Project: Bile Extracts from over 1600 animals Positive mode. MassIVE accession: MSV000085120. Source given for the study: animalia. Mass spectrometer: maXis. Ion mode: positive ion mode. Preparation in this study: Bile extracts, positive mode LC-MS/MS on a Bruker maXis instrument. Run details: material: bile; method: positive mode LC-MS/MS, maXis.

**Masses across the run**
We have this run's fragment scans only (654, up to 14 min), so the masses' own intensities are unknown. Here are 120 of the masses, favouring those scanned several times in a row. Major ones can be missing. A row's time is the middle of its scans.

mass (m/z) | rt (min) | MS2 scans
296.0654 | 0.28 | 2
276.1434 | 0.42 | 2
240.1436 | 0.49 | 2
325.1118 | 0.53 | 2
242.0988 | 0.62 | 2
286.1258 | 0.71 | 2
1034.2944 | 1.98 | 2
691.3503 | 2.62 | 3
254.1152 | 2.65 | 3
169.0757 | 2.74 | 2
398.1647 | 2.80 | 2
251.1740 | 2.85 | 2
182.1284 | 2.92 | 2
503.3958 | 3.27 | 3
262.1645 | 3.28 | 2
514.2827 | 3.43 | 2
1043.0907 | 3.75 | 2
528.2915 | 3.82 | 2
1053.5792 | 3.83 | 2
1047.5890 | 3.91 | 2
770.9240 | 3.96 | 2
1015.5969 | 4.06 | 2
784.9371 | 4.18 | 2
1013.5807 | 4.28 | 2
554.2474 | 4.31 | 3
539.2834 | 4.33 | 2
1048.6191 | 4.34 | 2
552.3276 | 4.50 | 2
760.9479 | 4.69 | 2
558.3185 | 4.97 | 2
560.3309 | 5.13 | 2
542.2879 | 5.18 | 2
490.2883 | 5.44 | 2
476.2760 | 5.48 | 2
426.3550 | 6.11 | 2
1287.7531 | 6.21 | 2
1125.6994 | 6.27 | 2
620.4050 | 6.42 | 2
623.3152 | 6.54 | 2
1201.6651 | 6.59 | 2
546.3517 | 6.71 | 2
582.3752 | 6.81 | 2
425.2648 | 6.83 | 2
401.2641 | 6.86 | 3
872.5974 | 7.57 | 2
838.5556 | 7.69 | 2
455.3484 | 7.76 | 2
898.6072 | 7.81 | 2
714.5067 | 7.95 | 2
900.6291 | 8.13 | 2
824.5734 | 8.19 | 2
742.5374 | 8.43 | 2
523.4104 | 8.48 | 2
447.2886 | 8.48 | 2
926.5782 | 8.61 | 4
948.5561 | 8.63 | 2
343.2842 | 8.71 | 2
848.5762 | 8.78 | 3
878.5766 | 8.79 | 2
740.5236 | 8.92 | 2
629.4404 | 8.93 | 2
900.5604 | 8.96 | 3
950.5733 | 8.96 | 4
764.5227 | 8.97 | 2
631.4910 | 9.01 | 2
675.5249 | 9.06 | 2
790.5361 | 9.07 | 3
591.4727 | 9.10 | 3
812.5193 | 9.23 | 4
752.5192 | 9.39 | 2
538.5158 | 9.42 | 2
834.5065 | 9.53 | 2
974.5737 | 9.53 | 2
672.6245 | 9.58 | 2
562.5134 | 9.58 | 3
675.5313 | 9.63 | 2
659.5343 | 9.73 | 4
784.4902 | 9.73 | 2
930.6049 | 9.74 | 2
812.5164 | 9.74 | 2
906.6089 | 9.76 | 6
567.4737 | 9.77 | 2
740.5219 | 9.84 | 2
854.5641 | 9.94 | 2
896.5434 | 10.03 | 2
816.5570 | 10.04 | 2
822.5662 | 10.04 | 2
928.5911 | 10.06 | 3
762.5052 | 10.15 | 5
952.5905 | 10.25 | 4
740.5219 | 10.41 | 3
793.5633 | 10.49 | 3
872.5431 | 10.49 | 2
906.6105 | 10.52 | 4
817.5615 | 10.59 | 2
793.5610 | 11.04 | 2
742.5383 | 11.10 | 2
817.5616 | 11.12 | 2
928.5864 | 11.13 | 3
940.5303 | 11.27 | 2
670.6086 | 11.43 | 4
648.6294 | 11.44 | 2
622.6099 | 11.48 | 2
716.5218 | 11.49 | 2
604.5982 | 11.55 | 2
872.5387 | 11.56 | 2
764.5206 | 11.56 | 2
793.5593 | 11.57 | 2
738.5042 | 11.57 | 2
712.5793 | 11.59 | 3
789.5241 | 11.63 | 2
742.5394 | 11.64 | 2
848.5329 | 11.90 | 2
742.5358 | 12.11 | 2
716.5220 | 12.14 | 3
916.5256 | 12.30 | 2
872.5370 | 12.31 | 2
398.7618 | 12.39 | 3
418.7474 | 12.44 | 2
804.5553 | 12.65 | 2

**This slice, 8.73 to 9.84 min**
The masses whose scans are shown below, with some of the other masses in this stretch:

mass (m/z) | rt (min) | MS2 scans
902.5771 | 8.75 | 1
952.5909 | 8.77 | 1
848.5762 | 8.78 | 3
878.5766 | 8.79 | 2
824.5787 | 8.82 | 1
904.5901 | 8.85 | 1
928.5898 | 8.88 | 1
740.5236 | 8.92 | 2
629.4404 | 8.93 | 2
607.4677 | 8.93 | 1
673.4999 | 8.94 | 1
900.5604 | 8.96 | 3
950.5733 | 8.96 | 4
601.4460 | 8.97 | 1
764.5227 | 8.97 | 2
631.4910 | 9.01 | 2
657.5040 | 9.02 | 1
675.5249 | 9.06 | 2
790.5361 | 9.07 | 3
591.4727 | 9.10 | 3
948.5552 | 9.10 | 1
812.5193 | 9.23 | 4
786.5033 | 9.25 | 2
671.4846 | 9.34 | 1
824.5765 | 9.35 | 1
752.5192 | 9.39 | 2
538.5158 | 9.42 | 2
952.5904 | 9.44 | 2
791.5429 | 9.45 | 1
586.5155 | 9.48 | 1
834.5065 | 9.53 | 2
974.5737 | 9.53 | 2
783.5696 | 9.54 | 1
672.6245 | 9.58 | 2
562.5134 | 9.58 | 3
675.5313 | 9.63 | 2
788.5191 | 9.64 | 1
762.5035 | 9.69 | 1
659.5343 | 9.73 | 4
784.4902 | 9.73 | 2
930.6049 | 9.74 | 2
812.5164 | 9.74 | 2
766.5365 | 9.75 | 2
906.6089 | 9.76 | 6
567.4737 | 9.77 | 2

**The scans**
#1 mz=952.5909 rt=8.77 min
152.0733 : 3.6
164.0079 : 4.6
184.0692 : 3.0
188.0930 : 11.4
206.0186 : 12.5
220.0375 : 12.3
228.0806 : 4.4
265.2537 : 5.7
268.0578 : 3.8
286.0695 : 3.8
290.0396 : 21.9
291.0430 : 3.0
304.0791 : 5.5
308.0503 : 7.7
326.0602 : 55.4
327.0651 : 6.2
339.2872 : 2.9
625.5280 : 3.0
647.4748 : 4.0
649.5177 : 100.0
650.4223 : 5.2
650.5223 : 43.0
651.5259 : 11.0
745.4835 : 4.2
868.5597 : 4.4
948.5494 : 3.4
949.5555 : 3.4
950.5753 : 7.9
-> Tentatively CCC=CCC=CCC=CCC=CCC=CCC=CCCC(=O)OC(COC(=O)CCCCCCCC=CCCCCCCCC)COP(=O)(O)OCCNCC1(O)OCC(O)C(O)C1O or a related isomer (C51H86NO13P, [M+H]+). Estimated probability 0.50.
Possible structures for C51H86NO13P [M+H]+ (probability): CCC=CCC=CCC=CCC=CCC=CCC=CCCC(=O)OC(COC(=O)CCCCCCCC=CCCCCCCCC)COP(=O)(O)OCCNCC1(O)OCC(O)C(O)C1O (0.37) | CCC=CCC=CCC=CCC=CCC=CCC=CCCC(=O)OCC(COP(=O)(O)OCCNCC1(O)OCC(O)C(O)C1O)OC(=O)CCCCCCCC=CCCCCCCCC (0.10) | something else (0.53)
Assigned peaks: 206.0186 = C6H9NO5P+ | 228.0806 = C17H10N+ | 265.2537 = C18H33O+ | 290.0396 = C10H13NO7P+

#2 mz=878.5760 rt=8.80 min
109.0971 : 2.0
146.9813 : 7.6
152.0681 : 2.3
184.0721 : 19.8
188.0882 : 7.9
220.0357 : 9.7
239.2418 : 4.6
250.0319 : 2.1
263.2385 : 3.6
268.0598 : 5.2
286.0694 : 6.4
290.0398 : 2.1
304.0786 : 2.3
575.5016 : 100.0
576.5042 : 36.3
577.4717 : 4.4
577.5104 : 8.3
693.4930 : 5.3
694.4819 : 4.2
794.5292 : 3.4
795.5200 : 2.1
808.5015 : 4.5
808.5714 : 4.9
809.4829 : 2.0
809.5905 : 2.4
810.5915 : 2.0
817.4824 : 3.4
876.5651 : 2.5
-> Tentatively CCCCCC=CCC=CCCCCCCCC(=O)OC(COC(=O)CCCCCCCCCCCCCCC)COP(=O)(O)OCCNCC1(O)OCC(O)C(O)C1O or a related isomer (C45H84NO13P, [M+H]+). Estimated probability 0.57. Class: Glycerophospholipids.
Assigned peaks: 220.0357 = C7H11NO5P+ | 268.0598 = C15H10NO4+ | 575.5016 = C37H67O4+ | 577.4717 = C36H66O3P+ | 693.4930 = C40H69O9+ | 694.4819 = C39H68NO9+ | 808.5015 = C44H75NO10P+

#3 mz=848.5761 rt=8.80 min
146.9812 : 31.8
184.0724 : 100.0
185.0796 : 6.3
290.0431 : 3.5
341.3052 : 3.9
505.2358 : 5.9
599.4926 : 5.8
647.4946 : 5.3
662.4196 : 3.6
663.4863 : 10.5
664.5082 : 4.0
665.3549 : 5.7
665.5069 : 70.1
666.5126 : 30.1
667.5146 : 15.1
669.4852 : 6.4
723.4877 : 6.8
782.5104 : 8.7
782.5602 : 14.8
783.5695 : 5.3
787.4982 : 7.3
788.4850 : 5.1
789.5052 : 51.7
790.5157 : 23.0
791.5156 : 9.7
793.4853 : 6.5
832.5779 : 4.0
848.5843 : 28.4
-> A weak lead: PC 40:7;O, C48H82NO9P, [M+H]+. A better scan would help confirm this. Estimated probability 0.68.
Assigned peaks: 185.0796 = C9H13O4+ | 505.2358 = C27H38O7P+ | 723.4877 = C41H72O8P+ | 782.5104 = C46H73NO7P+ | 789.5052 = C45H74O9P+ (loss of C3H9N) | 791.5156 = C45H76O9P+ (loss of C3H7N) | 848.5843 = C48H83NO9P+ precursor

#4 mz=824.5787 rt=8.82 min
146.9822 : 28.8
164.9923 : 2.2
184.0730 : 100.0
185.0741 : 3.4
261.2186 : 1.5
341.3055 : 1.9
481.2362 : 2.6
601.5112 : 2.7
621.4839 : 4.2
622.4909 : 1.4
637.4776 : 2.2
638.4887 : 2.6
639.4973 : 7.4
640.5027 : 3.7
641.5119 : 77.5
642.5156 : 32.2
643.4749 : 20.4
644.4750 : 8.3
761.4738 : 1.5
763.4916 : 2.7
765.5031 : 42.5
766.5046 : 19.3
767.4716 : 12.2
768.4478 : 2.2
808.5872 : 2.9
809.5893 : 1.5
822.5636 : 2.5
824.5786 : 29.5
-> Ion formula probably C44H84NNaO9P+. Estimated probability 0.54.
Assigned peaks: 765.5031 = C41H75NaO9P+ (loss of C3H9N) | 824.5786 = C44H84NNaO9P+ precursor

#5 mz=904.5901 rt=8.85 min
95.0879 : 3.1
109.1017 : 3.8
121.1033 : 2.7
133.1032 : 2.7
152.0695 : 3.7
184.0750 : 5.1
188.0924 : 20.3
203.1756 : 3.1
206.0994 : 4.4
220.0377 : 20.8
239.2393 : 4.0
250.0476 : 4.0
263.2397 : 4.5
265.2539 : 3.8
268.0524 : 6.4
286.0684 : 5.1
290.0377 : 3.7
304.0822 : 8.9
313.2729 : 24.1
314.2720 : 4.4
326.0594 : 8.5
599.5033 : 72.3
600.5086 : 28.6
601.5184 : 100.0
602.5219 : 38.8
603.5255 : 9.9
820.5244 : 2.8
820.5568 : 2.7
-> Ion C47H87NO13P+, likely [M+H]+ of C47H86NO13P; structure open. Estimated probability 0.88. Class: Glycerophospholipids. A better scan would help confirm this.
Assigned peaks: 188.0924 = C8H14NO4+ | 304.0822 = C15H14NO6+ | 313.2729 = C19H37O3+ | 599.5033 = C39H67O4+ | 601.5184 = C39H69O4+

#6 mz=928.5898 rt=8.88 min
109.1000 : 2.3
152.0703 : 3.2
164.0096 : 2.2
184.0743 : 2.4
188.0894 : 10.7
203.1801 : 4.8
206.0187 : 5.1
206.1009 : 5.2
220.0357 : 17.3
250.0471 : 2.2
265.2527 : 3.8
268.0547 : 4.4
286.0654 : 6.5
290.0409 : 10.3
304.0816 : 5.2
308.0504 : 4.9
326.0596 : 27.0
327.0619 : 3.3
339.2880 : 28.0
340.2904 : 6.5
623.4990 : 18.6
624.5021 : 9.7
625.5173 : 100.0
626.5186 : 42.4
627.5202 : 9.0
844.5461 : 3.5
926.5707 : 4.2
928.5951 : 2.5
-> Ion C49H87NO13P+, likely [M+H]+ of C49H86NO13P; structure open. Estimated probability 0.93. Class: Glycerophospholipids.
Assigned peaks: 188.0894 = C8H14NO4+ | 203.1801 = C15H23+ | 206.0187 = C6H9NO5P+ | 206.1009 = C8H16NO5+ | 220.0357 = C7H11NO5P+ | 268.0547 = C8H15NO7P+ | 304.0816 = C15H14NO6+ | 339.2880 = C21H39O3+ | 624.5021 = C33H70NO9+ | 928.5951 = C49H87NO13P+ precursor

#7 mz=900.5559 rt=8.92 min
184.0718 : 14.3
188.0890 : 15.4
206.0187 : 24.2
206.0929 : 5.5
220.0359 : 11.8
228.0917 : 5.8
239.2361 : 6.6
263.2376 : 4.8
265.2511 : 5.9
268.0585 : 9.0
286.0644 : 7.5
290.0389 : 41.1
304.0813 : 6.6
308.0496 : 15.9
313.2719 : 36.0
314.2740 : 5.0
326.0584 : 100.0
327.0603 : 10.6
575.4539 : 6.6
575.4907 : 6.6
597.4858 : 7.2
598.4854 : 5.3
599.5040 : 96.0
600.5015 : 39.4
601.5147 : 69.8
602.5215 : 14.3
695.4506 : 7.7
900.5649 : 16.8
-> The ion is C45H84NNaO13P+. Estimated probability 0.94. Class: Glycerophospholipids.
Assigned peaks: 188.0890 = C6H15NNaO4+ | 239.2361 = C16H31O+ | 263.2376 = C18H31O+ | 304.0813 = C15H14NO6+ | 313.2719 = C19H37O3+ | 599.5040 = C39H67O4+

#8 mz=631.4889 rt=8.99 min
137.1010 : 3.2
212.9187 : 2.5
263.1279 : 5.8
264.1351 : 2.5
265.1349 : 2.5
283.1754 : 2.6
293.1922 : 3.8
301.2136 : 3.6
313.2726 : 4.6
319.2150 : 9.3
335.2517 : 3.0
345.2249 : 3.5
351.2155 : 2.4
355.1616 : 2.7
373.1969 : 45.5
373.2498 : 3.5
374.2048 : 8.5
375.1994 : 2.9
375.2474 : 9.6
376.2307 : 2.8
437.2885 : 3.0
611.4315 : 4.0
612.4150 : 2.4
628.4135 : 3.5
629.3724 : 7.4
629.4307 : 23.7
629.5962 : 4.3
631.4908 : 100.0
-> The ion is C37H68NaO6+. A better scan would help confirm this.

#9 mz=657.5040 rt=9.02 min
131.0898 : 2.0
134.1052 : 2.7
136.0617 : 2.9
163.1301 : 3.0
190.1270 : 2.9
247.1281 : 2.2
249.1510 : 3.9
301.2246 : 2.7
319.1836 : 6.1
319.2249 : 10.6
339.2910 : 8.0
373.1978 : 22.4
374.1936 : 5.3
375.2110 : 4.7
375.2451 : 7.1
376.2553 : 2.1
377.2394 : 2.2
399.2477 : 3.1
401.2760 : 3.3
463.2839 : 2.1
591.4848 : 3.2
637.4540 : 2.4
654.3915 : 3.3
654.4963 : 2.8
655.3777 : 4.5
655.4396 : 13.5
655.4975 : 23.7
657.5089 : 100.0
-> Ion formula probably C39H70NaO6+. A better scan would help confirm this.

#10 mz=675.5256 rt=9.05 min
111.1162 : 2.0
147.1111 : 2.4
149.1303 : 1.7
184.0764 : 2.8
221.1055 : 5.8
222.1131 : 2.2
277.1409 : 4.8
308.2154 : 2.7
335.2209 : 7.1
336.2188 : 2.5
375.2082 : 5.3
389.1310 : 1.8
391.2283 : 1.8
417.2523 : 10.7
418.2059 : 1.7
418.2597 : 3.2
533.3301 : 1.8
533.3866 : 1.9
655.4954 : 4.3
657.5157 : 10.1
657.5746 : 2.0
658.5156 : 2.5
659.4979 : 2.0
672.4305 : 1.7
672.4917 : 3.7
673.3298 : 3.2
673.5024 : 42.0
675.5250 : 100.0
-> Precursor loses H2O to 657.5157. Fragments with one fitting formula: 147.1111 C6H15N2O2+.

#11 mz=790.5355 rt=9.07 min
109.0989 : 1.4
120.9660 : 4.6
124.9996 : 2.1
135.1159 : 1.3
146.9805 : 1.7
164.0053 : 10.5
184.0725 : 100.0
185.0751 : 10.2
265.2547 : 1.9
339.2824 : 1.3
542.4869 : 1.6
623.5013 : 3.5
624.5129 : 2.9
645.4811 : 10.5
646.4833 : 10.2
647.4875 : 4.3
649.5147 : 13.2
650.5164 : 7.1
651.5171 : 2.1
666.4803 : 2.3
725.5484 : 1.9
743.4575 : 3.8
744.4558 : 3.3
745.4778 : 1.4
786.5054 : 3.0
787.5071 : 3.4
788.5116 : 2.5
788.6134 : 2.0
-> Ion formula probably C45H77NO8P+. Estimated probability 0.71.

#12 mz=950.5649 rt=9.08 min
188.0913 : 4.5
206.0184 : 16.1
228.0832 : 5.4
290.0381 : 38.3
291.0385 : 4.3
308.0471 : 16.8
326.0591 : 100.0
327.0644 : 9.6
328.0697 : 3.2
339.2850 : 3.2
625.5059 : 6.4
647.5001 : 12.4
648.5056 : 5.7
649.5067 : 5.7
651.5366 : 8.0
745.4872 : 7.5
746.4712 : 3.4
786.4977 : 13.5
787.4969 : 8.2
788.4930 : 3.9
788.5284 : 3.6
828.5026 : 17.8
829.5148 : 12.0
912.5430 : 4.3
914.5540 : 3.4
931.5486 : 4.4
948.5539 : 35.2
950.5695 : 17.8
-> Ion C49H86NNaO13P+, likely [M+Na]+ of C49H86NO13P; structure open. Estimated probability 0.86. Class: Glycerophospholipids. A better scan would help confirm this.
Possible structures for C49H86NO13P [M+Na]+ (probability): CCCCCC=CCC=CCC=CCC=CCCCC(=O)OC(COC(=O)CCCCCCCC=CCCCCCCCC)COP(=O)(O)OCCNCC1(O)OCC(O)C(O)C1O (in silico) (0.13) | something else (0.87)
Assigned peaks: 188.0913 = C8H14NO4+ | 206.0184 = C4H10NNaO5P+ | 228.0832 = C8H15NNaO5+ | 290.0381 = C8H14NNaO7P+ | 950.5695 = C49H86NNaO13P+ precursor

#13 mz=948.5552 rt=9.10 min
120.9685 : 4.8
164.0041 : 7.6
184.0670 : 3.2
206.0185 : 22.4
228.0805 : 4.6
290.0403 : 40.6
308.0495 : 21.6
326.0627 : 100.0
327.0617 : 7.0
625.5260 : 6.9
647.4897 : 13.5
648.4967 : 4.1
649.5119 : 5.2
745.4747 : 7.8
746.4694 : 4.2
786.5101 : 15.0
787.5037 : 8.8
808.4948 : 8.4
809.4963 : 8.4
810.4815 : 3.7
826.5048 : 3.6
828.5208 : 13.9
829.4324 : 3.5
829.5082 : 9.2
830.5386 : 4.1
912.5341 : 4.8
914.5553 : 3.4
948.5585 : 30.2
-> Ion C49H84NNaO13P+, likely [M+Na]+ of C49H84NO13P; structure open. Estimated probability 0.87.
Possible structures for C49H84NO13P [M+Na]+ (probability): CCC=CCC=CCC=CCC=CCC=CCC=CCCC(=O)OC(COC(=O)CCCCCCCCCCCCCCC)COP(=O)(O)OCCNCC1(O)OCC(O)C(O)C1O (0.27) | CCCCCC=CCC=CCC=CCC=CCCCC(=O)OC(COC(=O)CCCCCCCC=CCC=CCCCCC)COP(=O)(O)OCCNCC1(O)OCC(O)C(O)C1O (0.07) | something else (0.66)
Assigned peaks: 120.9685 = C2H2O4P+ | 228.0805 = C17H10N+ | 745.4747 = C41H71NaO8P+ | 948.5585 = C49H84NNaO13P+ precursor

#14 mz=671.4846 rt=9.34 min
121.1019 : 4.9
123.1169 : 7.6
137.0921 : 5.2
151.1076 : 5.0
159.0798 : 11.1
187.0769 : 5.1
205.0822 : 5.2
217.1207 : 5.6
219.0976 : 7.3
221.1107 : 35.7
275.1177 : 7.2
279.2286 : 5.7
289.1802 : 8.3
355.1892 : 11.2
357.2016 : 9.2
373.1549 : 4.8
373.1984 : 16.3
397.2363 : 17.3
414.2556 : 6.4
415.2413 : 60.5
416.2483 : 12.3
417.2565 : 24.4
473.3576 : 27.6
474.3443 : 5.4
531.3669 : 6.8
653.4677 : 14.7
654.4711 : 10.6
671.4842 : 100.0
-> Fragments with one fitting formula: 123.1169 C9H15+, 121.1019 C9H13+.

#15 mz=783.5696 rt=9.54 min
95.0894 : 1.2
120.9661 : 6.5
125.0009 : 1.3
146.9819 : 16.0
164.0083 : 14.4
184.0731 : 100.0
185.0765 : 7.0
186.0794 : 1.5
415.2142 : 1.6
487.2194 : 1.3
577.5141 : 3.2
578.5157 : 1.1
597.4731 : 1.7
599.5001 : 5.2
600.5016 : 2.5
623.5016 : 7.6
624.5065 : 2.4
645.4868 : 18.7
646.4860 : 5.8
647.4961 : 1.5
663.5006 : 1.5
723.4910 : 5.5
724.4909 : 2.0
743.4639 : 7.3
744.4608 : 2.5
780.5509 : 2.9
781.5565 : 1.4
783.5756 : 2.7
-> Ion formula probably C42H82NNaO8P+. What was isolated is the M+1 isotope of that ion. Estimated probability 0.85.

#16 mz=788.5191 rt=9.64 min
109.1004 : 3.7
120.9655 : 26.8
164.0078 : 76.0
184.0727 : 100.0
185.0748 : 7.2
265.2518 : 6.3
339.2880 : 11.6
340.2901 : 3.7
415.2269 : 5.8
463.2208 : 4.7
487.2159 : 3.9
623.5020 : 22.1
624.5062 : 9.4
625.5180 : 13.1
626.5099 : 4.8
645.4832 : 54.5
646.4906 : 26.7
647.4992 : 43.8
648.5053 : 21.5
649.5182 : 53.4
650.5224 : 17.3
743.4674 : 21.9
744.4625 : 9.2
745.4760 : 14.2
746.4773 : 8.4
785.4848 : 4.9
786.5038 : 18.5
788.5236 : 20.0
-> Ion formula probably C43H76NNaO8P+. Estimated probability 0.59.
Assigned peaks: 164.0078 = C2H8NNaO4P+ | 265.2518 = C18H33O+ | 745.4760 = C41H71NaO8P+ (loss of C2H5N) | 788.5236 = C43H76NNaO8P+ precursor

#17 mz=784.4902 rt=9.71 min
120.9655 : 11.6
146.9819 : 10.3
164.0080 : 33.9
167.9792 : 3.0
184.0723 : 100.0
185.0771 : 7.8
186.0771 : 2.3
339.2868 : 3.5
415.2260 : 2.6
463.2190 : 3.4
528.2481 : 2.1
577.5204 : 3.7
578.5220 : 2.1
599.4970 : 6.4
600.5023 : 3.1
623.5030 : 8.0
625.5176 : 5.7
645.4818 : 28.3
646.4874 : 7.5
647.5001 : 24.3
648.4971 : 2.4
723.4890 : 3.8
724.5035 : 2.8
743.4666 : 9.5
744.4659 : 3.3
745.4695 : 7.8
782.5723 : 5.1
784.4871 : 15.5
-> Ion formula probably C43H72NNaO8P+. Estimated probability 0.58.
Assigned peaks: 146.9819 = C2H5NaO4P+ | 164.0080 = C2H8NNaO4P+ | 647.5001 = C41H68NaO4+ | 743.4666 = C43H68O8P+ | 745.4695 = C41H71NaO8P+ (loss of C2HN) | 784.4871 = C43H72NNaO8P+ precursor

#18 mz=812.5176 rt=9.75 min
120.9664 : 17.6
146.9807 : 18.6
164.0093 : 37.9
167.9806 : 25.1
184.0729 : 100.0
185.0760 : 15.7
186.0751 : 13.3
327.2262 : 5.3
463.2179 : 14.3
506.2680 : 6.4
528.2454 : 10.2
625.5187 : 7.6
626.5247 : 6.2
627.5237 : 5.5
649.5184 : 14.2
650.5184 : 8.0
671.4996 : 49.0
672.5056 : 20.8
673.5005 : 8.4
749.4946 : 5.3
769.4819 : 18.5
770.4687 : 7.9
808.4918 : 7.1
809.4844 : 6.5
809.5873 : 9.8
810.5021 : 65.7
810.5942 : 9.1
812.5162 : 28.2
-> Ion formula probably C45H76NNaO8P+. Estimated probability 0.83. Class: Glycerophospholipids.
Assigned peaks: 146.9807 = C2H5NaO4P+ | 167.9806 = C4H4NNaO3P+ | 463.2179 = C23H37NaO6P+ | 528.2454 = C27H40NNaO6P+ | 770.4687 = C42H70NNaO8P+ (loss of C3H6) | 812.5162 = C45H76NNaO8P+ precursor

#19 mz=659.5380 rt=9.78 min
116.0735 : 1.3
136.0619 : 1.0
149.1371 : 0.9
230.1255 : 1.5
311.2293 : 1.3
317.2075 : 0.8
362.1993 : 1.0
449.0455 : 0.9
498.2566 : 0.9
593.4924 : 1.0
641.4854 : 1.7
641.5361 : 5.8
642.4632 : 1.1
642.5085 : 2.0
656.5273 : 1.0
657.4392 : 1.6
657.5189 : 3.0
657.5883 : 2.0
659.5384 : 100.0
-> Ion formula probably C40H76KO4+. Another ion of the same compound would help confirm this.

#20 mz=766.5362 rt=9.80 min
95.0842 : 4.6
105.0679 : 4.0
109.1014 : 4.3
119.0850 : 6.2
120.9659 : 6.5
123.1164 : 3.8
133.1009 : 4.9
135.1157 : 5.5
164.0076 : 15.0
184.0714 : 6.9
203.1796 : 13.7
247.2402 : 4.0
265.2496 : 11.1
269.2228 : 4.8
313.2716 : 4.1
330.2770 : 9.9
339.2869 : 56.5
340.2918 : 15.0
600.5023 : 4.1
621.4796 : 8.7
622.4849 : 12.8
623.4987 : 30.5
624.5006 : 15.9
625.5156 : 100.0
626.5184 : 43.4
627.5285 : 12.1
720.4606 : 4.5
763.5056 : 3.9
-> The ion is C43H77NO8P+. Estimated probability 0.99. Class: Glycerophospholipids.
Assigned peaks: 95.0842 = C7H11+ | 109.1014 = C8H13+ | 119.0850 = C9H11+ | 133.1009 = C10H13+ | 135.1157 = C10H15+ | 203.1796 = C15H23+ | 247.2402 = C18H31+ | 265.2496 = C18H33O+ | 269.2228 = C20H29+ | 313.2716 = C19H37O3+ | 330.2770 = C22H36NO+ | 339.2869 = C21H39O3+ | 625.5156 = C41H69O4+

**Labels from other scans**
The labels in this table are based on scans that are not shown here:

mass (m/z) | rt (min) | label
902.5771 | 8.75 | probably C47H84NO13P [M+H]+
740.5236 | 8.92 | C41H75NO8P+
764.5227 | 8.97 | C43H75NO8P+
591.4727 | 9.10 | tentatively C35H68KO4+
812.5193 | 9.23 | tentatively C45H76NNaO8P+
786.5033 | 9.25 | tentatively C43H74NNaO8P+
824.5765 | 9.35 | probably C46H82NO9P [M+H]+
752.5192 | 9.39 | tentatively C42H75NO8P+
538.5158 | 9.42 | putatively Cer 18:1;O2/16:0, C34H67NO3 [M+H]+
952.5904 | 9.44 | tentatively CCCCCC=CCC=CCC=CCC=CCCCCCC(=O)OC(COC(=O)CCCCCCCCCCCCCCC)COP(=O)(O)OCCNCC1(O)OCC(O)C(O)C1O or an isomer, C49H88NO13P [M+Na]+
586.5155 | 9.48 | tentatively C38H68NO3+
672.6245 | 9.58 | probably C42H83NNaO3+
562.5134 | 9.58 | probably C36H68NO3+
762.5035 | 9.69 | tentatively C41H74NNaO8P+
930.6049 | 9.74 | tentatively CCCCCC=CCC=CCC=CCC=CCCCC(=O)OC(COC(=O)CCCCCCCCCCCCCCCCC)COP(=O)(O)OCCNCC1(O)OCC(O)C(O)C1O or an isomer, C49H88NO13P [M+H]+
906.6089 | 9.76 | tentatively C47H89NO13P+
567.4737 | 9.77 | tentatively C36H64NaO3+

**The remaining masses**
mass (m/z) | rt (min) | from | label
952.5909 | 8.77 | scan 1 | tentatively CCC=CCC=CCC=CCC=CCC=CCC=CCCC(=O)OC(COC(=O)CCCCCCCC=CCCCCCCCC)COP(=O)(O)OCCNCC1(O)OCC(O)C(O)C1O or an isomer, C51H86NO13P [M+H]+
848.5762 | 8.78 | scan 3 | tentatively PC 40:7;O, C48H82NO9P [M+H]+
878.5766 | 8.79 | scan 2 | tentatively CCCCCC=CCC=CCCCCCCCC(=O)OC(COC(=O)CCCCCCCCCCCCCCC)COP(=O)(O)OCCNCC1(O)OCC(O)C(O)C1O or an isomer, C45H84NO13P [M+H]+
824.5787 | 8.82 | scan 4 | tentatively C44H84NNaO9P+
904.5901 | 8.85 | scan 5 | probably C47H86NO13P [M+H]+
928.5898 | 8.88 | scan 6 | probably C49H86NO13P [M+H]+
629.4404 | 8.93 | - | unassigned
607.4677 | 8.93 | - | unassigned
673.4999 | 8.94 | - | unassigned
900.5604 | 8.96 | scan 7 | C45H84NNaO13P+
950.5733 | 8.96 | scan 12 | probably C49H86NO13P [M+Na]+
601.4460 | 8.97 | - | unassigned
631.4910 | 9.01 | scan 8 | probably C37H68NaO6+
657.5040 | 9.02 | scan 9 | tentatively C39H70NaO6+
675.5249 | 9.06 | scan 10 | unassigned
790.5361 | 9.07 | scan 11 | tentatively C45H77NO8P+
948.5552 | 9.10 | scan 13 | probably C49H84NO13P [M+Na]+
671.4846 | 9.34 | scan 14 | unassigned
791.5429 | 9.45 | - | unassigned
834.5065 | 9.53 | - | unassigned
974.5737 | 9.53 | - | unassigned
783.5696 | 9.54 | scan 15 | perhaps an isotope peak of C42H82NNaO8P+
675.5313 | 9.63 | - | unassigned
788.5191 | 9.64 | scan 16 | tentatively C43H76NNaO8P+
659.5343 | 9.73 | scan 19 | tentatively C40H76KO4+
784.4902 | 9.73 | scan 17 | tentatively C43H72NNaO8P+
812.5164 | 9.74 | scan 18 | tentatively C45H76NNaO8P+
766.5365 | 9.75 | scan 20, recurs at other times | C43H77NO8P+ (perhaps background, or a peak's tail)